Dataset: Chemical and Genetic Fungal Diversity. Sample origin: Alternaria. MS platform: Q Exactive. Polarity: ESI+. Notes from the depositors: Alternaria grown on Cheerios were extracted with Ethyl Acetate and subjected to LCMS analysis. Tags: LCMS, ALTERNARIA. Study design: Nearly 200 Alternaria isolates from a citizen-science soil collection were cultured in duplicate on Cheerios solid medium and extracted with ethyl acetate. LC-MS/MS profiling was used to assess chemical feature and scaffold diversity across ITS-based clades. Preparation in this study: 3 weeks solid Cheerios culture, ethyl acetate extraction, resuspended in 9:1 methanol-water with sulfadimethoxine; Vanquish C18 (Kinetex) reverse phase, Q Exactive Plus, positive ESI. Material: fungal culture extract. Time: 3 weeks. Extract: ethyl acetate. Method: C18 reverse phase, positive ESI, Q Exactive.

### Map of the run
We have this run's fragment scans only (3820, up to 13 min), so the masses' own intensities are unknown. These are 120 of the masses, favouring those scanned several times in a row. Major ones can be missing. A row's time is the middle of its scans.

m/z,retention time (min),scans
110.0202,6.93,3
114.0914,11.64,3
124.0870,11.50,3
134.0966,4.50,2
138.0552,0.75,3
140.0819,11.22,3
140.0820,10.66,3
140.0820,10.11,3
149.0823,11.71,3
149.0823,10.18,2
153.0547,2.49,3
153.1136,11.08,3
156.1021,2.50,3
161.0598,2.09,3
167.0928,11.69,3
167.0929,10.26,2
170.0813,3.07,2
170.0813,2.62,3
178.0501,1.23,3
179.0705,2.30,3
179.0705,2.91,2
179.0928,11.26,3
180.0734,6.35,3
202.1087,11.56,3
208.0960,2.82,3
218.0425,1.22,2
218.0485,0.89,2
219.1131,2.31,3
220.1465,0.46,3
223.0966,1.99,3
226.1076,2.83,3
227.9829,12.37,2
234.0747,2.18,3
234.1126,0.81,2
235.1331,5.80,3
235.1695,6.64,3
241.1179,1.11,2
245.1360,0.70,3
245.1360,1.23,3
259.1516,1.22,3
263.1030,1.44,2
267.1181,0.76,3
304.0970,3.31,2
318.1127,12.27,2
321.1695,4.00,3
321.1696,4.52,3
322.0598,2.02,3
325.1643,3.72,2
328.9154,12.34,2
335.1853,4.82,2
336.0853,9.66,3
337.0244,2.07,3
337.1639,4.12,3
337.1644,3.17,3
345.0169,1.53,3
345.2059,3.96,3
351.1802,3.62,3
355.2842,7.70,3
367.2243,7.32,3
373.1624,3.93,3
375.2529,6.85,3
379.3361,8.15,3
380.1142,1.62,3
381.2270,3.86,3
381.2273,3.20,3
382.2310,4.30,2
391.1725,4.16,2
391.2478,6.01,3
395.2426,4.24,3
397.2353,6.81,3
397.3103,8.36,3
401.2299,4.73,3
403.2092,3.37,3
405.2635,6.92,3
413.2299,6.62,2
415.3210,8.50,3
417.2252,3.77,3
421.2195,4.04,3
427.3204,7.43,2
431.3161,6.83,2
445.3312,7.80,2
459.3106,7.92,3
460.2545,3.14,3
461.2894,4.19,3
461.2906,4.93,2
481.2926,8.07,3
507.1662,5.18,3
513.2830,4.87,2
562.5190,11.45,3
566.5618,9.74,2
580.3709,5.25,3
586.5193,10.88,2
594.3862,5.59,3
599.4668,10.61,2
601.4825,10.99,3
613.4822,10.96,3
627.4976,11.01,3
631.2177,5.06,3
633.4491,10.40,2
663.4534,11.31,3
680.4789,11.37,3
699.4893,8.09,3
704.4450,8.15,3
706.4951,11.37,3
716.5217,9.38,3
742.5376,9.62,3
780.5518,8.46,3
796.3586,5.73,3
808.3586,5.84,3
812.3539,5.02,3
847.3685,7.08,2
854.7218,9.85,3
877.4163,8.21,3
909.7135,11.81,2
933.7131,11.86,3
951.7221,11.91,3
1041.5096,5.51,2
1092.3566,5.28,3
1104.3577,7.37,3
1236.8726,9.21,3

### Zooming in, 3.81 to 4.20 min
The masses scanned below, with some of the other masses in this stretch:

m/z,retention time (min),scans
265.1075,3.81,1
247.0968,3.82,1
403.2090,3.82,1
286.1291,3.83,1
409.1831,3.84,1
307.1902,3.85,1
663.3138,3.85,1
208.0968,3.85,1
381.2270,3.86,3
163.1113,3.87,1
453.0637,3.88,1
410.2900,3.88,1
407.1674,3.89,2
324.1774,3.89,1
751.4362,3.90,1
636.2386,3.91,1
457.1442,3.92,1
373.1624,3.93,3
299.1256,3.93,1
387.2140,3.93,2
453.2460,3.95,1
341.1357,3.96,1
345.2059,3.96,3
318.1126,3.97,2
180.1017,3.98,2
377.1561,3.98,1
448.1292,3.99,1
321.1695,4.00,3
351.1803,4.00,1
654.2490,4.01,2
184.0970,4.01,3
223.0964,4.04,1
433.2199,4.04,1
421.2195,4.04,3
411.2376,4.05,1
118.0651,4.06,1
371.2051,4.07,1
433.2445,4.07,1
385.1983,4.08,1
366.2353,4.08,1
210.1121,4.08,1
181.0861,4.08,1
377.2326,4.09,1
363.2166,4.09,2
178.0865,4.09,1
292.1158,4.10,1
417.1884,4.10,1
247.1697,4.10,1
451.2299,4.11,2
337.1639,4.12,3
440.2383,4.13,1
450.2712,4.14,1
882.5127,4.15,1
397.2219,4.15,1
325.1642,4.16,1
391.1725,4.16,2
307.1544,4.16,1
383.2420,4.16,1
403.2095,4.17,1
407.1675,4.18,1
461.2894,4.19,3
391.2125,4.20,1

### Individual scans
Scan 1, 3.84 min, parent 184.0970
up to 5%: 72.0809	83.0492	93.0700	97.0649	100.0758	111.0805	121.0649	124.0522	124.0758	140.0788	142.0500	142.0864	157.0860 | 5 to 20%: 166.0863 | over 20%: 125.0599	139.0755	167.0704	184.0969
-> C9H14NO3+; most likely C9H13NO3 as [M+H]+. No structure assigned.
Ranked candidates for C9H13NO3 [M+H]+:
  3-Aipta, CC(=O)C1=C(O)C(C(C)C)NC1=O 15%
  other 85%

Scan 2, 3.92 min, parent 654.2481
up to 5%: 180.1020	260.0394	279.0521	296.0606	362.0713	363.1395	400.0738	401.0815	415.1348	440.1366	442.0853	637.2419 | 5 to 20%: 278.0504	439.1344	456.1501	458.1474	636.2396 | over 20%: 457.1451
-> Unassigned.

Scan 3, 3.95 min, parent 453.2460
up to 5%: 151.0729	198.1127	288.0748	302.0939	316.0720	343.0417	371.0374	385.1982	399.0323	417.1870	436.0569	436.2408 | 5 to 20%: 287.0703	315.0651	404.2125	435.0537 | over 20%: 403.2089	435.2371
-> Ion formula probably C22H38NaO8+.

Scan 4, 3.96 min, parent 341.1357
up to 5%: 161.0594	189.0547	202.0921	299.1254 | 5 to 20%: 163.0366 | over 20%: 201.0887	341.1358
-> Ranked ion formulas (unconfirmed): C18H22NaO5+ 0.17.

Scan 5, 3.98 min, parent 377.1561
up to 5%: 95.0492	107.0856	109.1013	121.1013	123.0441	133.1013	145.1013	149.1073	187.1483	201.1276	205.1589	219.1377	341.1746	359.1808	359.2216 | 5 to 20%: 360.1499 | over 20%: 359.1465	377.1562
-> C18H26NaO7+; most likely C18H26O7 as [M+Na]+. No structure assigned.

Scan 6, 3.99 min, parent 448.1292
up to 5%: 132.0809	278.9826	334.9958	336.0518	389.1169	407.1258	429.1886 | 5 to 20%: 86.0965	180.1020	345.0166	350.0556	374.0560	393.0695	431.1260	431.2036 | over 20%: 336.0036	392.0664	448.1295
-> Reads as metal adduct ion.

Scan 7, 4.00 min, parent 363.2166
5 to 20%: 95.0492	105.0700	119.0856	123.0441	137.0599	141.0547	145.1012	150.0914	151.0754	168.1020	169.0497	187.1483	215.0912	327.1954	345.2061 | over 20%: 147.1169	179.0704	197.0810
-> The ion is C21H31O5+.

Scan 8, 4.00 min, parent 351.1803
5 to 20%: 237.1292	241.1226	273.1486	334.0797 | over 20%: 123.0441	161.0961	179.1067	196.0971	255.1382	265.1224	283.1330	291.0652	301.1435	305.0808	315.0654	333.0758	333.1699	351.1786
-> Mass differences fit H2O to 333.1699. C19H27O6+; most likely C19H26O6 as [M+H]+. No structure assigned.
Ranked candidates for C19H26O6 [M+H]+:
  COC(=O)C(C)=CCCC(C)=CCC1(CC(=O)O)CC(=O)CCC1=O 7%
  C=C(CCC(=O)O)C1CCC2(C)OC3=C(CC12)C(=O)C(OC)CC3O (in silico) 3%
  other 90%

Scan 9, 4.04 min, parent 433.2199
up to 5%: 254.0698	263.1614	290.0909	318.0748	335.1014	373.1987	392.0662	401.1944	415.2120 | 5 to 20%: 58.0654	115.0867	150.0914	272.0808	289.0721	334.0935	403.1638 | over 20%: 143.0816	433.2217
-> Mass differences fit CH4O to 401.1944, C2H4O2 to 373.1987. Ion formula probably C22H34NaO7+. This ion alone may not settle the call.

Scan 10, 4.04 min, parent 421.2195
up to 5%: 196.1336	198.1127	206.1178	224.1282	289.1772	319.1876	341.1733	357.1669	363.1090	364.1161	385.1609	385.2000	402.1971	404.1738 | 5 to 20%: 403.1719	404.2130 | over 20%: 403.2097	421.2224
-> Mass differences fit H2O to 403.2097. Ion formula probably C21H34NaO7+. A better scan would help confirm this.

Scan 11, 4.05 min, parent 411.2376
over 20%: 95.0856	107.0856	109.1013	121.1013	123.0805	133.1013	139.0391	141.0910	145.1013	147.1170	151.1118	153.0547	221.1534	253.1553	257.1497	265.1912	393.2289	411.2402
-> C22H35O7+; most likely C22H34O7 as [M+H]+. No structure assigned.

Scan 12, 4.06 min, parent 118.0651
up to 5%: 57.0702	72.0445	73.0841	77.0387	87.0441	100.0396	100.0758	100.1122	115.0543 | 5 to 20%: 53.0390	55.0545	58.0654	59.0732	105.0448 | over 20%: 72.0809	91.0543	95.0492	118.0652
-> Mass differences fit HCN to 91.0543. Ion formula probably C8H8N+.

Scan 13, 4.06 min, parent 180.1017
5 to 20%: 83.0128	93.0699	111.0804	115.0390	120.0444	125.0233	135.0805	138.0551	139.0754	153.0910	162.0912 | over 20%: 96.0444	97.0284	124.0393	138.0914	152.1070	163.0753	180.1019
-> Ion formula probably C10H14NO2+.

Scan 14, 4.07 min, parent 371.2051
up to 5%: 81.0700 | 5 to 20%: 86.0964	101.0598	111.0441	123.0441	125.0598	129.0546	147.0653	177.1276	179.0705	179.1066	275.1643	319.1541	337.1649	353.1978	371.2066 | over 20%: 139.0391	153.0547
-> Reads as metal adduct ion.

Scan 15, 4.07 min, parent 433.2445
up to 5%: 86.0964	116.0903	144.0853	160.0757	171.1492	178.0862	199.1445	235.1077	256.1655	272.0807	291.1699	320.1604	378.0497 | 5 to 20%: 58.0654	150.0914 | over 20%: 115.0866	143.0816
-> Tentatively CC(C)CC1NC(=O)C(C)N(C)C(=O)CNC(=O)C(C(O)c2ccccc2)N(C)C1=O or a related isomer (C22H32N4O5, [M+H]+).
Ranked candidates for C22H32N4O5 [M+H]+:
  CC(C)CC1NC(=O)C(C)N(C)C(=O)CNC(=O)C(C(O)c2ccccc2)N(C)C1=O 41%
  CC(C)CC1NC(=O)CNC(=O)C(C)N(C)C(=O)C(C(O)c2ccccc2)N(C)C1=O 5%
  other 54%

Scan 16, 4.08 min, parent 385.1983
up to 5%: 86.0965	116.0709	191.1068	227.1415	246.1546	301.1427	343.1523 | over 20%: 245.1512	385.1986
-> C21H30NaO5+; most likely C21H30O5 as [M+Na]+. No structure assigned.
Ranked candidates for C21H30O5 [M+Na]+:
  Talarolutin A, CC1CC(=O)C2=C(O1)OC1(C)CCC3C(C)(C)C(O)CC(=O)C3(C)C1C2 9%
  CC1CC(=O)C2=C(O1)OC1(C)CCC3(O)C(C)(C)CCC(=O)C3(C)C1C2 6%
  other 85%

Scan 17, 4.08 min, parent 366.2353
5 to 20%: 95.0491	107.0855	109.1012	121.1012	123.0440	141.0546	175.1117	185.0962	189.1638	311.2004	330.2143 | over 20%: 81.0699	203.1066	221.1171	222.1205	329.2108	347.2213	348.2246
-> Small ions: 141.0546 C7H9O3+, 123.0440 C7H7O2+, 109.1012 C8H13+, 107.0855 C8H11+, 81.0699 C6H9+.

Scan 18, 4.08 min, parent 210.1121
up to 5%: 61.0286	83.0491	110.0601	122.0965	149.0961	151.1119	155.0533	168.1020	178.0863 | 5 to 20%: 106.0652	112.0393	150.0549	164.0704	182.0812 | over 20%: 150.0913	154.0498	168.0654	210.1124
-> The ion is C11H16NO3+.

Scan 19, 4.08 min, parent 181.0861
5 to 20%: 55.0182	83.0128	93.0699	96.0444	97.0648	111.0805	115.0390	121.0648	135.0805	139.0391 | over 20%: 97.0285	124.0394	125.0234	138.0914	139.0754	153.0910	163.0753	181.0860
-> Mass differences fit H2O to 163.0753, CO to 153.0910, C2H2O to 139.0754, C4H8 to 125.0234. Small ions: 125.0234 C6H5O3+, 124.0394 C6H6NO2+, 115.0390 C5H7O3+, 97.0285 C5H5O2+, 83.0128 C4H3O2+.

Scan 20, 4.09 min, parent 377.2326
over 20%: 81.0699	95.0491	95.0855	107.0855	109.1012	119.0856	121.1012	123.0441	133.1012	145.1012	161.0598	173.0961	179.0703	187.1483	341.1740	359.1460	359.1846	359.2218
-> Mass differences fit H2O to 359.2218. The ion is C22H33O5+.

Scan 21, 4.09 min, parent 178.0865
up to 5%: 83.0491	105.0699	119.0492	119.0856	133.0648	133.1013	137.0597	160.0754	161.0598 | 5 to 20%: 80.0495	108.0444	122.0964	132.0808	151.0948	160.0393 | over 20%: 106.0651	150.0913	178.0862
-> The ion is C10H12NO2+.

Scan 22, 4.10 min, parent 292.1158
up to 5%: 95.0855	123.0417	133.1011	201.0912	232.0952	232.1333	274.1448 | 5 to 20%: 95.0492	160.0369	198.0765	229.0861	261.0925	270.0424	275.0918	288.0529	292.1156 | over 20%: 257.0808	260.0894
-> Mass differences fit CH4O to 260.0894. C13H19NNaO5+; most likely C13H19NO5 as [M+Na]+. No structure assigned.

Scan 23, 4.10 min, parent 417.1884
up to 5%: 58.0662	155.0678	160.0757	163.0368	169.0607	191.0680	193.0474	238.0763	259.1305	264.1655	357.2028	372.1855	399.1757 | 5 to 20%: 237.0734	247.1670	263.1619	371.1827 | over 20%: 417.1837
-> Mass differences fit CH2O2 to 371.1827.

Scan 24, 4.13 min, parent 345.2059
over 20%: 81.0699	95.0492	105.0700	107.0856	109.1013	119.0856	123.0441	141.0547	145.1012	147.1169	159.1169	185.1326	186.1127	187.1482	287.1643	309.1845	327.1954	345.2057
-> The ion is C21H29O4+.

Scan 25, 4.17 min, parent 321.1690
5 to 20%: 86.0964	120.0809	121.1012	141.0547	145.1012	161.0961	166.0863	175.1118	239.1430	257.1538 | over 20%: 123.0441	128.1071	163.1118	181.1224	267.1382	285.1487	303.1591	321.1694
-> Mass differences fit H2O to 303.1591, 2 H2O to 285.1487, 3 H2O to 267.1382, CH2O2 + H2O to 257.1538. Small ions: 163.1118 C11H15O+, 128.1071 C7H14NO+, 123.0441 C7H7O2+, 121.1012 C9H13+, 120.0809 C8H10N+. Often a marker: 120.0809 (phenylalanine immonium); isomers are possible.

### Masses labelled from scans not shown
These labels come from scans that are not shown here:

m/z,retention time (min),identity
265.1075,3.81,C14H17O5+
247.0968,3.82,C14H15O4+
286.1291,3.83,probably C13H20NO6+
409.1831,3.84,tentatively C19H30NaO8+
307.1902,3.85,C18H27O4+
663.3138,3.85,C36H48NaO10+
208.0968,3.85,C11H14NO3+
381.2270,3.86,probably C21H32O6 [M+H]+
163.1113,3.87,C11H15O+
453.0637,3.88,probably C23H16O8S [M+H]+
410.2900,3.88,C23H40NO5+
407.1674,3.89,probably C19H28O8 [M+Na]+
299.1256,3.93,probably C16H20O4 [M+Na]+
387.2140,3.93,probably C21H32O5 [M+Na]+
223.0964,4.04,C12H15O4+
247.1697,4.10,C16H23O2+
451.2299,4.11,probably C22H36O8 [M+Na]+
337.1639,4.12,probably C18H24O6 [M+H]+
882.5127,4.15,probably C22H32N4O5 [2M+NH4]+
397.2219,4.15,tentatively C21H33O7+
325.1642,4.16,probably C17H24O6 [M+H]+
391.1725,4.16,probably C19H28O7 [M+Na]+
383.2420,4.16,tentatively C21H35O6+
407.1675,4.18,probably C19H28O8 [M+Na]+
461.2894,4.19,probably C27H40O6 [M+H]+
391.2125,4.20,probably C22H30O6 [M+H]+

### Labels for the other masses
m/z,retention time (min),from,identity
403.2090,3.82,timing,probably [M+Na]+ of the molecule that gives 381.2270 (C21H32O6)
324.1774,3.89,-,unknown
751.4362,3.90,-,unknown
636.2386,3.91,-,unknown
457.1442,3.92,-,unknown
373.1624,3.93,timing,probably [M+Na]+ of the molecule that gives 351.1803 (C19H26O6)
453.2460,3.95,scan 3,tentatively C22H38NaO8+
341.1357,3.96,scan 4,unknown
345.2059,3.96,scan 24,C21H29O4+
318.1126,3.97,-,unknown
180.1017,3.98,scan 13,tentatively C10H14NO2+
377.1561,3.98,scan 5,probably C18H26O7 [M+Na]+
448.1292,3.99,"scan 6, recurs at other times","probably a metal adduct ion (perhaps background, or a peak's tail)"
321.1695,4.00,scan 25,unknown
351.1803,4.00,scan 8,probably C19H26O6 [M+H]+
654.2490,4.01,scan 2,unknown
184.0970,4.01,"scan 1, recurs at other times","probably C9H13NO3 [M+H]+ (perhaps background, or a peak's tail)"
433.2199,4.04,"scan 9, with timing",probably [M+Na]+ of the molecule that gives 411.2376 (C22H34O7)
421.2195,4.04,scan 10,tentatively C21H34NaO7+
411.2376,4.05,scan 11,probably C22H34O7 [M+H]+
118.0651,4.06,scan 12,tentatively C8H8N+
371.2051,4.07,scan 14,probably a metal adduct ion
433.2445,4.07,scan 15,"tentatively CC(C)CC1NC(=O)C(C)N(C)C(=O)CNC(=O)C(C(O)c2ccccc2)N(C)C1=O or an isomer, C22H32N4O5 [M+H]+"
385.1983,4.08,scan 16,probably C21H30O5 [M+Na]+
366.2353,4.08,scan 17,unknown
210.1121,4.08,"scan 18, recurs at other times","C11H16NO3+ (perhaps background, or a peak's tail)"
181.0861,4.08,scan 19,unknown
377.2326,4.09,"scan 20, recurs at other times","C22H33O5+ (perhaps background, or a peak's tail)"
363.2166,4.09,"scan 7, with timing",probably [M+H]+ of the molecule that gives 385.1983 (C21H30O5)
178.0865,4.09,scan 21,C10H12NO2+
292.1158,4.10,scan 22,probably C13H19NO5 [M+Na]+
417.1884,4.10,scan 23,unknown
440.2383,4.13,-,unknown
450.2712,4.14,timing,probably [M+NH4]+ of the molecule that gives 433.2445 (C22H32N4O5)
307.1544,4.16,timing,probably [M+H-H2O]+ of the molecule that gives 325.1642 (C17H24O6)
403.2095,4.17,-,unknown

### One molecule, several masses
- At 3.86 min, 2 masses probably come from one molecule, C21H32O6: 381.2270 [M+H]+ and 403.2090 [M+Na]+.
- At 4.00 min, 2 masses probably come from one molecule, C19H26O6: 351.1803 [M+H]+ and 373.1624 [M+Na]+.
- At 4.05 min, 2 masses probably come from one molecule, C22H34O7: 411.2376 [M+H]+ and 433.2199 [M+Na]+.
- At 4.07 min, 2 masses probably come from one molecule, tentatively CC(C)CC1NC(=O)C(C)N(C)C(=O)CNC(=O)C(C(O)c2ccccc2)N(C)C1=O or an isomer (C22H32N4O5): 433.2445 [M+H]+ and 450.2712 [M+NH4]+.
- At 4.08 min, 2 masses probably come from one molecule, C21H30O5: 385.1983 [M+Na]+ and 363.2166 [M+H]+.
- At 4.16 min, 2 masses probably come from one molecule, C17H24O6: 325.1642 [M+H]+ and 307.1544 [M+H-H2O]+.